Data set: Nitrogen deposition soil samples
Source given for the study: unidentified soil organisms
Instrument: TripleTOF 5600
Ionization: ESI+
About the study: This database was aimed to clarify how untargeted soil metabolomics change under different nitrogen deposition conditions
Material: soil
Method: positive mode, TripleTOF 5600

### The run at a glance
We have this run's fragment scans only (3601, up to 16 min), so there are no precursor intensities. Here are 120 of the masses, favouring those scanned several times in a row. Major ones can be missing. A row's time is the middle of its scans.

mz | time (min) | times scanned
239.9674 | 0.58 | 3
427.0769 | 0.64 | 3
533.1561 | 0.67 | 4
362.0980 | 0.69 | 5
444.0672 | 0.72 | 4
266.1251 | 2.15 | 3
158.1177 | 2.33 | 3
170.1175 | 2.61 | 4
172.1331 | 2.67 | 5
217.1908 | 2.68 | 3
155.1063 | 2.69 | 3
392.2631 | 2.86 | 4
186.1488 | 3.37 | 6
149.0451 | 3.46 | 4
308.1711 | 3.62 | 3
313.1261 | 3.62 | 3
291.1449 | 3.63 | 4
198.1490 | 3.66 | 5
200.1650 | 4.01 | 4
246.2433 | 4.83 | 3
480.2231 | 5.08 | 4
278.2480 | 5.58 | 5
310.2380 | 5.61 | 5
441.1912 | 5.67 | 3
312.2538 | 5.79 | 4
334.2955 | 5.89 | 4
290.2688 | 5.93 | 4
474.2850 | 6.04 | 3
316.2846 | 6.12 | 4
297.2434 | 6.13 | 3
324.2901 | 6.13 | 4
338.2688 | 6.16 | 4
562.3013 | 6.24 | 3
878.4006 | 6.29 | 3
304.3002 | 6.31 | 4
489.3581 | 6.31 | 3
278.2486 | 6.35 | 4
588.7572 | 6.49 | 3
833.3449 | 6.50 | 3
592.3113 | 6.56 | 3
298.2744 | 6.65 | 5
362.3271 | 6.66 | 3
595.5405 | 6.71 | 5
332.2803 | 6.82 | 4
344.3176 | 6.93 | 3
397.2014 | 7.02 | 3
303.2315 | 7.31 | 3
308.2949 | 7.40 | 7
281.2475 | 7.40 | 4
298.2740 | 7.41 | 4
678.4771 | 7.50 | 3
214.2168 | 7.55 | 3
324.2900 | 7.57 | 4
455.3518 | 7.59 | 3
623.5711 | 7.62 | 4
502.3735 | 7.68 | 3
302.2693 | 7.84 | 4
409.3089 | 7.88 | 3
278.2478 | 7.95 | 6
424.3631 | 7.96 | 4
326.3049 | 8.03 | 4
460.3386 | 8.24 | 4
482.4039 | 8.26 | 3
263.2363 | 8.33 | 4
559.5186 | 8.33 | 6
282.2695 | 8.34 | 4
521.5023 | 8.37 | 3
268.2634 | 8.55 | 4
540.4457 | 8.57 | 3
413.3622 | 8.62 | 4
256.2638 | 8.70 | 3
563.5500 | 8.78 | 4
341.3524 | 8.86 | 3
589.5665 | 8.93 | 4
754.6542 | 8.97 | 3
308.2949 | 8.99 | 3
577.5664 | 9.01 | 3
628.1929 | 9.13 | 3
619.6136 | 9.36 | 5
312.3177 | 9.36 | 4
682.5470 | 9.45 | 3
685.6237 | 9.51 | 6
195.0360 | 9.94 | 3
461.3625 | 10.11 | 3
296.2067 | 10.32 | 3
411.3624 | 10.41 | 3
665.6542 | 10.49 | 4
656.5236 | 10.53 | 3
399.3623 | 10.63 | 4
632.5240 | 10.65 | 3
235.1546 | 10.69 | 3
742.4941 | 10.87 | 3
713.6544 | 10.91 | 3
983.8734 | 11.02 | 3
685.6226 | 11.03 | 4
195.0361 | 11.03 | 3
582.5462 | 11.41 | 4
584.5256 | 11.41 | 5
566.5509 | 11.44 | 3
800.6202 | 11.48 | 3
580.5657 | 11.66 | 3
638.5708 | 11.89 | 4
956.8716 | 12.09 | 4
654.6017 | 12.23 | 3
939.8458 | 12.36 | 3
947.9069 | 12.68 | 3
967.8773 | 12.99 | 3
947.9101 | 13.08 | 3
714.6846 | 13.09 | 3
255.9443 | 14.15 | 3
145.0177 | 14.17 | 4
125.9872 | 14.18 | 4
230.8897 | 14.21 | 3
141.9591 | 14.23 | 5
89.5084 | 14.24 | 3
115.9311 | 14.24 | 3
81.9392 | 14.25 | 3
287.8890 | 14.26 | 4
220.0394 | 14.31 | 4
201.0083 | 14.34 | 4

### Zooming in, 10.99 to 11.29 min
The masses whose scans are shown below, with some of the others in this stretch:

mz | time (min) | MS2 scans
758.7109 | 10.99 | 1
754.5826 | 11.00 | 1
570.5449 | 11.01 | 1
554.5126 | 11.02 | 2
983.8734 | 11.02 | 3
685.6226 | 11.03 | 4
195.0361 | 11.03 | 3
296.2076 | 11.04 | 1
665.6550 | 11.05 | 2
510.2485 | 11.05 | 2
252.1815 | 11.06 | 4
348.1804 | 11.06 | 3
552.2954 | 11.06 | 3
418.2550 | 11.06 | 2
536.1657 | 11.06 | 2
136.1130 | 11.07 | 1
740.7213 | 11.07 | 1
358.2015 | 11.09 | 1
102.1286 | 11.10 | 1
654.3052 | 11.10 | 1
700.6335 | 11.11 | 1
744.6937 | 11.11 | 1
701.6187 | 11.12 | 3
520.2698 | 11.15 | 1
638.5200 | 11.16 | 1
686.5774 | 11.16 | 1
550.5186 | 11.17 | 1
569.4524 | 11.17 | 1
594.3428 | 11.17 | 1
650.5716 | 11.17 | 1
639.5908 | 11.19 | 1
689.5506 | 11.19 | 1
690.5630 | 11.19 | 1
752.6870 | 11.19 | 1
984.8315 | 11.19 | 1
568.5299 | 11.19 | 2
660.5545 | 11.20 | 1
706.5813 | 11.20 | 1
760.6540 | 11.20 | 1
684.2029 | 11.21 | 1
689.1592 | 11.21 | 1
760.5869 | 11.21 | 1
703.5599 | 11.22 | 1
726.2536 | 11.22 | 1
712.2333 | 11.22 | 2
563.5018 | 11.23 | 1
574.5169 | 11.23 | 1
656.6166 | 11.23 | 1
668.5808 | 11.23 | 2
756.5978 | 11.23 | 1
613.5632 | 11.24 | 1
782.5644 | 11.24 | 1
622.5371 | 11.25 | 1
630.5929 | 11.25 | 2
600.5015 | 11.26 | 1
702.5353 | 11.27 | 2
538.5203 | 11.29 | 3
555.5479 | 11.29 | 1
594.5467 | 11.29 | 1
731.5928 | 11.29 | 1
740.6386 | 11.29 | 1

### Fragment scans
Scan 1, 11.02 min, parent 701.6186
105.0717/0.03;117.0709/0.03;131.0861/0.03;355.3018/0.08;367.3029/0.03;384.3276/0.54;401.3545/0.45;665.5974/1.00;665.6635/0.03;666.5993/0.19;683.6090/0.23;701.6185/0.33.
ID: Tentatively CCCCCCC(O)CCCCCCCCCCC(=O)NCc1cccc(CNC(=O)CCCCCCCCCCC(O)CCCCCC)c1 or a related isomer (C44H80N2O4, [M+H]+). Class: Fatty Acyls.
Fragment ions:
701.6185 C44H81N2O4+ (precursor)
683.6090 C44H79N2O3+ loss of H2O
665.5974 C44H77N2O2+ loss of 2 H2O
401.3545 C26H45N2O+
384.3276 C26H42NO+
355.3018 C25H39O+

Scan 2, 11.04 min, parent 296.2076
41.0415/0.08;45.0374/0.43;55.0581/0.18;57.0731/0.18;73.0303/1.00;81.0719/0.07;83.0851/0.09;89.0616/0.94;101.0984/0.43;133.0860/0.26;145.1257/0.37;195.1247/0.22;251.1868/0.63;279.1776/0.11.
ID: Losses from the precursor: CH3NO to 251.1868. Small ions: 83.0851 C6H11+.

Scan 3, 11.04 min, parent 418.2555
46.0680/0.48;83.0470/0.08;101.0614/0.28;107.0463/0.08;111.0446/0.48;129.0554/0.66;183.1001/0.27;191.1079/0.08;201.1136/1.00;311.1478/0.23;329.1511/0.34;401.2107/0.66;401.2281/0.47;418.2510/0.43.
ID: Losses from the precursor: NH3 to 401.2281. Small ions: 101.0614 C5H9O2+.

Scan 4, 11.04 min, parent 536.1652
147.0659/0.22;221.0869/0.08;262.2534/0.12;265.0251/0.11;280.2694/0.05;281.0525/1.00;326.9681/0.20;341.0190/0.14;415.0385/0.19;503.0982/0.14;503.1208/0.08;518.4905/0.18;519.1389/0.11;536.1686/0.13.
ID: Reads as siloxane background ion.

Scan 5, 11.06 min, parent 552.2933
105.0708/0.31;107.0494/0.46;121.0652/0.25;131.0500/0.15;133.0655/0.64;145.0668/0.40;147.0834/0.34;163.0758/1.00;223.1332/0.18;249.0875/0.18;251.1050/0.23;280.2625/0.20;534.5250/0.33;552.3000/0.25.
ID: Best ion formula, uncertain: C32H42NO7+. A better scan would help confirm this.
Fragment ions:
552.3000 C32H42NO7+ (precursor)
280.2625 C18H34NO+
223.1332 C13H19O3+
163.0758 C10H11O2+
145.0668 C10H9O+
133.0655 C9H9O+
131.0500 C9H7O+
121.0652 C8H9O+
107.0494 C7H7O+
105.0708 C8H9+

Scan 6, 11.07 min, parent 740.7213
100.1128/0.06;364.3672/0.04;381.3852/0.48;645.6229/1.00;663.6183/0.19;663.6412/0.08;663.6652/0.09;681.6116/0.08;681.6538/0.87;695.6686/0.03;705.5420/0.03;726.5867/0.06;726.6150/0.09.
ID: Losses from the precursor: C3H9N to 681.6538. Small ions: 100.1128 C6H14N+.

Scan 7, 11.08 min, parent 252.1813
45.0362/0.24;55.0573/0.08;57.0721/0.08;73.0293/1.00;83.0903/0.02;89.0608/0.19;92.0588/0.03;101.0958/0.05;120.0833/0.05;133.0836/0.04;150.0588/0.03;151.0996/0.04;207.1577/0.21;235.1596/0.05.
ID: Tentatively 2-[2-(2-butoxyethoxy)ethoxy]ethyl formate, CCCCOCCOCCOCCOC=O (C11H22O5, [M+NH4]+).
Possible structures for C11H22O5 [M+NH4]+ (probability):
2-[2-(2-butoxyethoxy)ethoxy]ethyl formate, CCCCOCCOCCOCCOC=O 0.52
something else 0.48
Fragment ions:
207.1577 C10H23O4+ loss of CH3NO
101.0958 C6H13O+
89.0608 C4H9O2+
73.0293 C3H5O2+

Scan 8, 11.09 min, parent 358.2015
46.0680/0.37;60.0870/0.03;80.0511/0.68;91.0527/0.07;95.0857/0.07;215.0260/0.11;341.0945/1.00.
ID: Best ion formula, uncertain: C21H28NO4+. Much of the strong signal is not assigned to this ion.

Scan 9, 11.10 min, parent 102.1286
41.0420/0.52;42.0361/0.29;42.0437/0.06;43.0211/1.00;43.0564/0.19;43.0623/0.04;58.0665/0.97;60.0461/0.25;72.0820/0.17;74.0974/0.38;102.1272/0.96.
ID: Likely formula C6H15N ([M+H]+, ion C6H16N+).

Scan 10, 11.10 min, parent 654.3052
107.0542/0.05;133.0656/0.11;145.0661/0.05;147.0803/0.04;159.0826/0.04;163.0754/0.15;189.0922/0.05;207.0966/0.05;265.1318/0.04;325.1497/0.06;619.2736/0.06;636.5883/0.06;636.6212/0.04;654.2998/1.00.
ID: Losses from the precursor: H2O + NH3 to 619.2736.

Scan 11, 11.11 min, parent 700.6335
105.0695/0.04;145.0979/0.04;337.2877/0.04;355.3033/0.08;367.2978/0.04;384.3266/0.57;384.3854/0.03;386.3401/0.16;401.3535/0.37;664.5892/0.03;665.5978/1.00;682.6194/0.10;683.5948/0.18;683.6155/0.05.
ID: Best ion formula, uncertain: C44H82N3O3+.
Fragment ions:
683.6155 C44H79N2O3+ loss of NH3
665.5978 C44H77N2O2+ loss of H2O + NH3
401.3535 C26H45N2O+
355.3033 C25H39O+

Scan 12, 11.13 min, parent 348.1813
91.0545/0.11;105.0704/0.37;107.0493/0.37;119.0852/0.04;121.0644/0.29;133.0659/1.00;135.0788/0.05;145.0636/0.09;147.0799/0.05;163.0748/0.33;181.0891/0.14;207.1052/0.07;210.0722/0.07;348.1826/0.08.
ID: Likely formula C19H22O5 ([M+NH4]+, ion C19H26NO5+).
Possible structures for C19H22O5 [M+NH4]+ (probability):
OCC(O)COc1ccc(Cc2ccc(OCC3CO3)cc2)cc1 0.18
OCC(O)COc1ccccc1Cc1ccccc1OCC1CO1 0.06
OCC(O)COc1ccccc1Cc1ccc(OCC2CO2)cc1 0.05
something else 0.71
Fragment ions:
348.1826 C19H26NO5+ (precursor)
163.0748 C10H11O2+
147.0799 C10H11O+
133.0659 C9H9O+
121.0644 C8H9O+
119.0852 C9H11+
107.0493 C7H7O+
105.0704 C8H9+
91.0545 C7H7+

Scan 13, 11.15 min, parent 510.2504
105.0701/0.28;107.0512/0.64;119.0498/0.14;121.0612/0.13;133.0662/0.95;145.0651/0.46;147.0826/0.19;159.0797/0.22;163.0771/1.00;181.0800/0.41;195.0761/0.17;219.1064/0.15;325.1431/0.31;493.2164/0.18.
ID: Likely formula C29H32O7 ([M+NH4]+, ion C29H36NO7+). Class: Benzene and substituted derivatives.
Fragment ions:
325.1431 C20H21O4+
163.0771 C10H11O2+
159.0797 C11H11O+
145.0651 C10H9O+
133.0662 C9H9O+
119.0498 C8H7O+
105.0701 C8H9+

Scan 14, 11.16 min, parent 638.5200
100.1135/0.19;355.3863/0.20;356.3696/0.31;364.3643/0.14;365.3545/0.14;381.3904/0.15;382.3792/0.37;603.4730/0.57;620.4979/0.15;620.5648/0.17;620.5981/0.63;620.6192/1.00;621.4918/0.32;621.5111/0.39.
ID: Losses from the precursor: NH3 to 621.4918. Small ions: 100.1135 C6H14N+.

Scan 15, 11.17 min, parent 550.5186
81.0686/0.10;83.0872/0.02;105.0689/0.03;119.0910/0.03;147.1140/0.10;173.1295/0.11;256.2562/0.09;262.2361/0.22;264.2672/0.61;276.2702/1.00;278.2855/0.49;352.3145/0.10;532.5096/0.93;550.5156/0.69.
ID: The ion is C35H68NO3+.
Fragment ions:
550.5156 C35H68NO3+ (precursor)
532.5096 C35H66NO2+ loss of H2O
278.2855 C19H36N+
276.2702 C19H34N+
264.2672 C18H34N+
262.2361 C14H32NO3+
81.0686 C6H9+

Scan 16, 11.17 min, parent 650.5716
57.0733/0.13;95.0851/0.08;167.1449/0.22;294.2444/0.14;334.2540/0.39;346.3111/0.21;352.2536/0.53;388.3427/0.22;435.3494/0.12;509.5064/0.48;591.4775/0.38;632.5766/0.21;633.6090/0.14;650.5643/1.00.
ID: Small ions: 167.1449 C11H19O+.

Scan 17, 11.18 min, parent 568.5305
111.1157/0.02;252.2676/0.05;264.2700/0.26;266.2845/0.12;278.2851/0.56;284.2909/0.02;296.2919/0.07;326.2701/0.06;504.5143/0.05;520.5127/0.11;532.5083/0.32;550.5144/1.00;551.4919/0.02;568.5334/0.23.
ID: The ion is C35H70NO4+.
Fragment ions:
568.5334 C35H70NO4+ (precursor)
532.5083 C35H66NO2+ loss of 2 H2O
520.5127 C34H66NO2+ loss of CH4O2
504.5143 C34H66NO+ loss of CH2O2 + H2O
326.2701 C19H36NO3+
278.2851 C19H36N+
266.2845 C18H36N+
264.2700 C18H34N+
252.2676 C17H34N+

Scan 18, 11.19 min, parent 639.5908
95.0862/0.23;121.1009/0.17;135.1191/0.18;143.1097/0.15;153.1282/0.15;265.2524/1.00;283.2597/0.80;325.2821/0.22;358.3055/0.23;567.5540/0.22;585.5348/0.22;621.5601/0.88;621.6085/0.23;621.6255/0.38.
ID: Best ion formula, uncertain: C40H79O5+.

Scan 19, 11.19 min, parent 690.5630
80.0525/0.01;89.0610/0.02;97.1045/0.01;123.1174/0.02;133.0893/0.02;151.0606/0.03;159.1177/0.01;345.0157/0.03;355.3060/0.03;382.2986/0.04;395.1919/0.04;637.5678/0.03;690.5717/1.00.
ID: Small ions: 159.1177 C12H15+, 123.1174 C9H15+, 89.0610 C4H9O2+.

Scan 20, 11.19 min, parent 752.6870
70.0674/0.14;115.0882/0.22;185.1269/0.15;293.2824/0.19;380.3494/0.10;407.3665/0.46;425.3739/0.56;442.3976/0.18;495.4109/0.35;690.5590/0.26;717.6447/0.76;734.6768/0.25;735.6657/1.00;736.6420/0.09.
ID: Best ion formula, uncertain: C50H90NO3+. A better scan would help confirm this.

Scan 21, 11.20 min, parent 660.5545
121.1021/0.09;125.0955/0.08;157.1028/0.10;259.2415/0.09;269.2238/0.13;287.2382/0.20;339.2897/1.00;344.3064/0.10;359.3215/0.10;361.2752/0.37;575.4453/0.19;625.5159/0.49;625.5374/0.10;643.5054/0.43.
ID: DG 18:1_20:4, C41H70O5, [M+NH4]+; diacylglycerol by its class-specific fragments.
Fragment ions:
625.5159 C41H69O4+ loss of H2O + NH3
361.2752 C23H37O3+
339.2897 C21H39O3+
287.2382 C20H31O+
259.2415 C19H31+
157.1028 C12H13+
125.0955 C8H13O+
121.1021 C9H13+

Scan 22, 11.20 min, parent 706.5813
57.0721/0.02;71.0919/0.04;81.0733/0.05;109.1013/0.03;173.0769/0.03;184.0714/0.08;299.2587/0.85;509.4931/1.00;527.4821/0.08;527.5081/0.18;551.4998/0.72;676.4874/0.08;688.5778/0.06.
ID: Best ion formula, uncertain: C44H77NNaO4+. This ion alone may not settle the call.
Fragment ions:
509.4931 C33H65O3+
299.2587 C18H35O3+

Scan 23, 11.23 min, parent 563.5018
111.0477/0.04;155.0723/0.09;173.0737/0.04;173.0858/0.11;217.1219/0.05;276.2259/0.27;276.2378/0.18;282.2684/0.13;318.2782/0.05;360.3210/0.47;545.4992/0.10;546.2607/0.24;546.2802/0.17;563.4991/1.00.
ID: Best ion formula, uncertain: C36H67O4+. This ion alone may not settle the call.

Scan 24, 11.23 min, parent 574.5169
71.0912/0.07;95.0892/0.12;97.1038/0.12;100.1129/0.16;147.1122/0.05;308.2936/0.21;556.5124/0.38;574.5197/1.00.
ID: Best ion formula, uncertain: C37H68NO3+. A better scan would help confirm this.
Fragment ions:
574.5197 C37H68NO3+ (precursor)
556.5124 C37H66NO2+ loss of H2O
308.2936 C20H38NO+
100.1129 C6H14N+

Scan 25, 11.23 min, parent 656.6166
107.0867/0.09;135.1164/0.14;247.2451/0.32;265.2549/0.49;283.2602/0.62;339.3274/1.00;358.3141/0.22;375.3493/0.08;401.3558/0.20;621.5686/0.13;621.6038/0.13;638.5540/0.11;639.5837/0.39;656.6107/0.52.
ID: Small ions: 107.0867 C8H11+.

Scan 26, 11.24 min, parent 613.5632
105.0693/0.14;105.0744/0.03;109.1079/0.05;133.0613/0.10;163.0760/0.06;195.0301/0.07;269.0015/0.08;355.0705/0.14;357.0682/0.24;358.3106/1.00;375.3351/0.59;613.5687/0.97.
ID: Best ion formula, uncertain: C40H73N2O2+. This ion alone may not settle the call.
Fragment ions:
613.5687 C40H73N2O2+ (precursor)
375.3351 C24H43N2O+
358.3106 C24H40NO+
163.0760 C10H11O2+
105.0693 C8H9+

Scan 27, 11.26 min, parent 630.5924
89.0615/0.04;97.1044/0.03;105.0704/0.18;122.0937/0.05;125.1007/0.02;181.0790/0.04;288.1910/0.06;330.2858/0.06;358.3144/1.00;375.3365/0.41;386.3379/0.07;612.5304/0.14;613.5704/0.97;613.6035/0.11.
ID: Tentatively CCCCCCCCCCCCCCCC(=O)NCc1cccc(CNC(=O)CCCCCCCCCCCCCCC)c1 or a related isomer (C40H72N2O2, [M+NH4]+).
Fragment ions:
613.5704 C40H73N2O2+ loss of NH3
375.3365 C24H43N2O+
358.3144 C24H40NO+
122.0937 C3H12N3O2+
105.0704 C8H9+

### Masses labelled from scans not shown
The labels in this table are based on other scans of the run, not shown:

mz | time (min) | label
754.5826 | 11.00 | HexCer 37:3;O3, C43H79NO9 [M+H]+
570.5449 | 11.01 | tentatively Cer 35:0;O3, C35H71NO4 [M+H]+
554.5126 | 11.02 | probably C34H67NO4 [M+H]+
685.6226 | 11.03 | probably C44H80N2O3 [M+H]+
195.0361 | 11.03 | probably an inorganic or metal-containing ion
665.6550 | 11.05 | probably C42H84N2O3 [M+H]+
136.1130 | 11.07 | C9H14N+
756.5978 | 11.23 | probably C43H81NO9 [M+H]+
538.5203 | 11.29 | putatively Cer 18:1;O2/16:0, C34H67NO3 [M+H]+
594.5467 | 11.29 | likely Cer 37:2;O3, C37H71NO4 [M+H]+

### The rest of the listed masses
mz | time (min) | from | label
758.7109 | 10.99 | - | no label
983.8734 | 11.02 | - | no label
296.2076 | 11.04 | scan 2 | no label
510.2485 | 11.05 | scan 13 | probably C29H32O7 [M+NH4]+
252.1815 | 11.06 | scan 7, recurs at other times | tentatively 2-[2-(2-butoxyethoxy)ethoxy]ethyl formate, C11H22O5 [M+NH4]+, usually a lab contaminant (perhaps background, or a peak's tail)
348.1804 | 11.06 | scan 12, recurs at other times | probably C19H22O5 [M+NH4]+ (perhaps background, or a peak's tail)
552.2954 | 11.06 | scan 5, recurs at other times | tentatively C32H42NO7+ (perhaps background, or a peak's tail)
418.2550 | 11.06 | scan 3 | no label
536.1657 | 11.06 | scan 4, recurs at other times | probably a siloxane background ion (perhaps background, or a peak's tail)
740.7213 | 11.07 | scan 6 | no label
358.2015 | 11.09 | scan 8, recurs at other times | tentatively C21H28NO4+ (the spectrum may be mixed) (perhaps background, or a peak's tail)
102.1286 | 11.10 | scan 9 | probably C6H15N [M+H]+
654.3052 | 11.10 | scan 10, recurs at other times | no label (perhaps background, or a peak's tail)
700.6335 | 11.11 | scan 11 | tentatively C44H82N3O3+
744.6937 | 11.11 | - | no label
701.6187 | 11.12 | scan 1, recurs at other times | tentatively CCCCCCC(O)CCCCCCCCCCC(=O)NCc1cccc(CNC(=O)CCCCCCCCCCC(O)CCCCCC)c1 or an isomer, C44H80N2O4 [M+H]+, usually a lab contaminant (perhaps background, or a peak's tail)
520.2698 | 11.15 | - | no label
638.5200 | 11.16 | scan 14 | no label
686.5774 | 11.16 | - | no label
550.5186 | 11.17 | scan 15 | C35H68NO3+
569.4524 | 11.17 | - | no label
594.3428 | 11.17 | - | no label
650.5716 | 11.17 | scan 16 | no label
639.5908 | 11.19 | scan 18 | tentatively C40H79O5+
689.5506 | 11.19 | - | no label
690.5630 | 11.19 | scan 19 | no label
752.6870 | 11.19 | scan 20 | tentatively C50H90NO3+
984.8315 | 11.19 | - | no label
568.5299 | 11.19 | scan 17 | C35H70NO4+
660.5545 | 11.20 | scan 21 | DG 18:1_20:4, C41H70O5 [M+NH4]+
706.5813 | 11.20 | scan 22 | tentatively C44H77NNaO4+
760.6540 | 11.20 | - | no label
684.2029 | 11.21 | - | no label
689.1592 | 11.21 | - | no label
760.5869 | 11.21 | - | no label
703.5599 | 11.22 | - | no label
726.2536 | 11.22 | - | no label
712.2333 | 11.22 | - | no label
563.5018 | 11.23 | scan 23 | tentatively C36H67O4+
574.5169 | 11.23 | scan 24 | tentatively C37H68NO3+
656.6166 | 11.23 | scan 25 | no label
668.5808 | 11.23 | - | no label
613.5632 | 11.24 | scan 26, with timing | probably [M+H]+ of the molecule that gives 630.5929 (C40H72N2O2)
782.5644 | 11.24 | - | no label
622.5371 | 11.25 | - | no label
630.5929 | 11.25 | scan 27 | tentatively CCCCCCCCCCCCCCCC(=O)NCc1cccc(CNC(=O)CCCCCCCCCCCCCCC)c1 or an isomer, C40H72N2O2 [M+NH4]+
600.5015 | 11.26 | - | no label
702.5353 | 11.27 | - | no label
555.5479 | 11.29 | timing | probably [M+NH4]+ of the molecule that gives 538.5203 (putatively Cer 18:1;O2/16:0)
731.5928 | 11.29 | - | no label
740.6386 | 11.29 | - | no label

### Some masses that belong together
- At 11.25 min, 2 masses probably come from one molecule, tentatively CCCCCCCCCCCCCCCC(=O)NCc1cccc(CNC(=O)CCCCCCCCCCCCCCC)c1 or an isomer (C40H72N2O2): 630.5929 [M+NH4]+ and 613.5632 [M+H]+.
- At 11.29 min, 2 masses probably come from one molecule, putatively Cer 18:1;O2/16:0 (C34H67NO3): 538.5203 [M+H]+ and 555.5479 [M+NH4]+.